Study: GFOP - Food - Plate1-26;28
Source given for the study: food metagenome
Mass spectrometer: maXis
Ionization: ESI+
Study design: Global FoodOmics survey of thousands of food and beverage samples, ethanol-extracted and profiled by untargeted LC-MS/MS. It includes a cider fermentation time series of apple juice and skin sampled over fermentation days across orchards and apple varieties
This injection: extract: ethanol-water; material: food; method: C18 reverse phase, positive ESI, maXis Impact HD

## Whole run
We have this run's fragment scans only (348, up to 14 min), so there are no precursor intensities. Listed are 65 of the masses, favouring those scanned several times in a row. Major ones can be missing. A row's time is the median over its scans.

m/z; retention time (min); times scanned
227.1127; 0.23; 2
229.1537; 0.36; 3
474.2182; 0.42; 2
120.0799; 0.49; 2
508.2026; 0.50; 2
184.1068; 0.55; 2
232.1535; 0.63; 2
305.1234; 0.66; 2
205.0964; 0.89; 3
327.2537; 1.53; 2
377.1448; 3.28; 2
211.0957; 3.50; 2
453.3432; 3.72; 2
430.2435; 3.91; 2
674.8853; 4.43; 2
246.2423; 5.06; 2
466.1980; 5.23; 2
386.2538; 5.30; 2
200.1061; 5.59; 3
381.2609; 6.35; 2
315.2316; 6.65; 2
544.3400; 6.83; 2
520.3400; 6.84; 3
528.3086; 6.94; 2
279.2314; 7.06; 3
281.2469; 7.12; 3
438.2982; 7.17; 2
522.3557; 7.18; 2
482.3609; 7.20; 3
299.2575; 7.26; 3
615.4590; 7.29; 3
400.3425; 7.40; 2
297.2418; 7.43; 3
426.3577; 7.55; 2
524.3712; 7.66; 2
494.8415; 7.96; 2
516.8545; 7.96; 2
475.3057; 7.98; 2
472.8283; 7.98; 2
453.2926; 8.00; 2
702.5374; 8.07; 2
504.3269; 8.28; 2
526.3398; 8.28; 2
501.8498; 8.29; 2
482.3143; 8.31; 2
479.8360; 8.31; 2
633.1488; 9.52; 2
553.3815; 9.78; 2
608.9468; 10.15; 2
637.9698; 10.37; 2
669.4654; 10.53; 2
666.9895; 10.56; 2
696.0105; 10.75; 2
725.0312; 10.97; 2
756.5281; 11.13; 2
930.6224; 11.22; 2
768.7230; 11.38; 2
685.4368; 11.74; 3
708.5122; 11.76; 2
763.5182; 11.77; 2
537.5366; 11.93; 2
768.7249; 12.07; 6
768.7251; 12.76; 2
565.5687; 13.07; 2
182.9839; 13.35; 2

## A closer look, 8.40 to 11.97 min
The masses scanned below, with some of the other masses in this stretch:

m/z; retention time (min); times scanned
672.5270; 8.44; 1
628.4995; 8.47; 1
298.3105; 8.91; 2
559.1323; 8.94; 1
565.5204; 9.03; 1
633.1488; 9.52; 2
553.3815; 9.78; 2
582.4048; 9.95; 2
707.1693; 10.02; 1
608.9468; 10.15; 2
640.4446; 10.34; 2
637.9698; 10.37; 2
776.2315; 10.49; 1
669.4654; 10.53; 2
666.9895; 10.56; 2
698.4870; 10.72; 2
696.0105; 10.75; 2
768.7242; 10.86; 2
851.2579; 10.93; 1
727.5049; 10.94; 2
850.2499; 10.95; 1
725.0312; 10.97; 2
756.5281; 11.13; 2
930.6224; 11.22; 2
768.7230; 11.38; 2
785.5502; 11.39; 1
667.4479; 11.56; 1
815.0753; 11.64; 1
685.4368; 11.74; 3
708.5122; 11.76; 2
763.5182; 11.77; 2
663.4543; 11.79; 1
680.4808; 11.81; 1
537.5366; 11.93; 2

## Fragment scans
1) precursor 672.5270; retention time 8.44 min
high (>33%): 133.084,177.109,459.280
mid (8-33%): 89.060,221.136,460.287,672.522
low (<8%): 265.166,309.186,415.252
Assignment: Likely formula C34H70O11 ([M+NH4]+, ion C34H74NO11+). (p = 0.80). Likely class: Organooxygen compounds.
Structure candidates for C34H70O11 [M+NH4]+, most likely first: 49% CCCCCCCCCCCCCCOCCOCCOCCOCCOCCOCCOCCOCCOCCOCCO | 51% none of these
Peak formulas, by exact mass: 89.060: C4H9O2+ | 133.084: C6H13O3+ | 221.136: C10H21O5+ | 309.186: C14H29O7+ | 415.252: C18H39O10+ | 459.280: C20H43O11+ | 672.522: C34H74NO11+ precursor

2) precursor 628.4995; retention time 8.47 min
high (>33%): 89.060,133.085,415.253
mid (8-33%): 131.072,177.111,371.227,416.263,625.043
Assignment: Likely formula C32H66O10 ([M+NH4]+, ion C32H70NO10+). (p = 0.76). Likely class: Organooxygen compounds.
Structure candidates for C32H66O10 [M+NH4]+, most likely first: 29% CCCCCCCCCCCCCCOCCOCCOCCOCCOCCOCCOCCOCCOCCO | 4% CCCCCCCCCCCCC(C)OCCOCCOCCOCCOCCOCCOCCOCCOCCO (in silico) | 67% none of these
Peak formulas, by exact mass: 89.060: C4H9O2+ | 133.085: C6H13O3+ | 177.111: C8H17O4+ | 371.227: C16H35O9+ | 415.253: C18H39O10+

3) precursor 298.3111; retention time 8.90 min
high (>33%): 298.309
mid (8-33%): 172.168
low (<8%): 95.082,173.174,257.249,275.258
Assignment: Ion formula C19H40NO+; adduct and structure open. (p = 0.99).
Structure candidates for C19H39NO [M+H]+, most likely first: 11% N-nonyldecanamide, CCCCCCCCCNC(=O)CCCCCCCCC | 8% 8-methyl-N-(7-methyloctyl)nonanamide, CC(C)CCCCCCNC(=O)CCCCCCC(C)C | 7% N-(7-methyloctyl)decanamide, CCCCCCCCCC(=O)NCCCCCCC(C)C | 74% none of these
Peak formulas, by exact mass: 172.168: C10H22NO+ | 298.309: C19H40NO+ precursor

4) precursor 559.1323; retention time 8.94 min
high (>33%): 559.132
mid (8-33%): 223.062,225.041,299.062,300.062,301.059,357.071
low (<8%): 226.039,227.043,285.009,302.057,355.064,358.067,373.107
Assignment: Reads as siloxane background ion. A better scan would help confirm this. (p = 0.93)

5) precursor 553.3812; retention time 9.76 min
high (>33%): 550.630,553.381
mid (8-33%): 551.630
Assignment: Tentative composition C33H54NaO5+. Another ion of the same compound would help confirm this.

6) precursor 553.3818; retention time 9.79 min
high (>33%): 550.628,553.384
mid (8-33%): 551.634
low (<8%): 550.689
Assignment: Tentative composition C33H54NaO5+. Another ion of the same compound would help confirm this.

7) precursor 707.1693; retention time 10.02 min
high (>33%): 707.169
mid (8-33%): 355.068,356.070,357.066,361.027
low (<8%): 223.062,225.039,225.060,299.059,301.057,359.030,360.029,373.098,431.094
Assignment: Reads as siloxane background ion. A better scan would help confirm this. (p = 0.93)

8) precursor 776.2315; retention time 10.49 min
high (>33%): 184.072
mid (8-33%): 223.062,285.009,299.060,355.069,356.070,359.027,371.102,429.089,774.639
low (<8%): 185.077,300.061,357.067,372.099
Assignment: Reads as siloxane background ion. (p = 0.95)

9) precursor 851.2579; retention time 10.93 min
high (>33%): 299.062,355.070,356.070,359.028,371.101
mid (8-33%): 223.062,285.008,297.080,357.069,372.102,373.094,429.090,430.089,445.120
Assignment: Reads as siloxane background ion. (p = 0.95)

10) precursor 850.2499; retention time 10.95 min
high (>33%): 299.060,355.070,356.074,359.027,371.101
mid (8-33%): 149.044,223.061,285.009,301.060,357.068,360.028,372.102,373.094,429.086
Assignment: Reads as siloxane background ion. (p = 0.95)

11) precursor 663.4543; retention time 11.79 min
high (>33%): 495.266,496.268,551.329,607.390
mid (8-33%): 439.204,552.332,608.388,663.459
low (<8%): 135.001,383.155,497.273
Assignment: Putatively Tris(2,4-di-tert-butylphenyl)phosphate (C42H63O4P, [M+H]+): CC(C)(C)c1ccc(OP(=O)(Oc2ccc(C(C)(C)C)cc2C(C)(C)C)Oc2ccc(C(C)(C)C)cc2C(C)(C)C)c(C(C)(C)C)c1. Class: Organic phosphoric acids and derivatives.
Peak formulas, by exact mass: 439.204: C26H32O4P+ | 495.266: C30H40O4P+ | 551.329: C34H48O4P+ | 607.390: C38H56O4P+ (loss of C4H8)

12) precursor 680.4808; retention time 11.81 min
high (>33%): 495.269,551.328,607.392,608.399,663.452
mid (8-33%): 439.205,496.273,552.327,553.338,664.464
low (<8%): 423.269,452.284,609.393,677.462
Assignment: Elutes with scan 11, and together they fit one molecule, C42H63O4P, as [M+H]+ there and [M+NH4]+ here. [M+NH4]+ of C42H63O4P, probably Tris(2,4-di-tert-butylphenyl)phosphate, CC(C)(C)c1ccc(OP(=O)(Oc2ccc(C(C)(C)C)cc2C(C)(C)C)Oc2ccc(C(C)(C)C)cc2C(C)(C)C)c(C(C)(C)C)c1. (p = 0.80). Likely class: Organic phosphoric acids and derivatives.
Structure candidates for C42H63O4P [M+NH4]+, most likely first: 80% Tris(2,4-di-tert-butylphenyl)phosphate, CC(C)(C)c1ccc(OP(=O)(Oc2ccc(C(C)(C)C)cc2C(C)(C)C)Oc2ccc(C(C)(C)C)cc2C(C)(C)C)c(C(C)(C)C)c1 | 20% none of these
Peak formulas, by exact mass: 551.328: C34H48O4P+ | 553.338: C34H50O4P+ | 607.392: C38H56O4P+ (loss of C4H11N) | 663.452: C42H64O4P+ (loss of NH3)

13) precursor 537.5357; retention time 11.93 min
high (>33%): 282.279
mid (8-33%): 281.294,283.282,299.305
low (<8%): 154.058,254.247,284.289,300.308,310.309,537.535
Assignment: Tentatively N-[2-(hexadecanoylamino)ethyl]hexadecanamide, CCCCCCCCCCCCCCCC(=O)NCCNC(=O)CCCCCCCCCCCCCCC or a related isomer (C34H68N2O2, [M+H]+). (p = 0.68). Likely class: Fatty Acyls.
Peak formulas, by exact mass: 281.294: C18H37N2+ | 282.279: C18H36NO+ | 299.305: C18H39N2O+ | 537.535: C34H69N2O2+ precursor

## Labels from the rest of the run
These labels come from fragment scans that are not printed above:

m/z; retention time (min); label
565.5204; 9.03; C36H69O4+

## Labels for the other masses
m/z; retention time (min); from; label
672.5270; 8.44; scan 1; probably C34H70O11 [M+NH4]+
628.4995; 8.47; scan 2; probably C32H66O10 [M+NH4]+
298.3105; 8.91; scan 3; C19H40NO+
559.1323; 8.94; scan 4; probably a siloxane background ion
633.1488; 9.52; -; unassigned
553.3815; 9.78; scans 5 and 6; tentatively C33H54NaO5+
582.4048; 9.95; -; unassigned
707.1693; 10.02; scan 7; probably a siloxane background ion
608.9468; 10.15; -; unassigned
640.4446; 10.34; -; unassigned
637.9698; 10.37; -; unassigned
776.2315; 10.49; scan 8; probably a siloxane background ion
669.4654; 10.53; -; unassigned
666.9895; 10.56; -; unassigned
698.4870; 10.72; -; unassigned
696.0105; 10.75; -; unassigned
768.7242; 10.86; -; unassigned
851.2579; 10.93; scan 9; probably a siloxane background ion
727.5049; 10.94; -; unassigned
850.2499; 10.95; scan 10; probably a siloxane background ion
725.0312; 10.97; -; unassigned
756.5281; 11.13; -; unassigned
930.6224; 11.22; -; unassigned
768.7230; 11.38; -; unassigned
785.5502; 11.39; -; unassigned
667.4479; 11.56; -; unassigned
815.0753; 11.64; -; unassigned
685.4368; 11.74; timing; probably [M+Na]+ of the molecule that gives 663.4543 (putatively Tris(2,4-di-tert-butylphenyl)phosphate), usually a lab contaminant
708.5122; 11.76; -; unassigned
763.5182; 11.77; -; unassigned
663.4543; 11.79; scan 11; putatively Tris(2,4-di-tert-butylphenyl)phosphate, C42H63O4P [M+H]+, usually a lab contaminant
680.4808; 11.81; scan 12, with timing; probably [M+NH4]+ of the molecule that gives 663.4543 (putatively Tris(2,4-di-tert-butylphenyl)phosphate), usually a lab contaminant
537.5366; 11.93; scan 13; tentatively N-[2-(hexadecanoylamino)ethyl]hexadecanamide or an isomer, C34H68N2O2 [M+H]+, usually a lab contaminant

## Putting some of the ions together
- At 11.79 min, 3 masses probably come from one molecule, putatively Tris(2,4-di-tert-butylphenyl)phosphate (C42H63O4P), usually a lab contaminant: 663.4543 [M+H]+, 685.4368 [M+Na]+ and 680.4808 [M+NH4]+.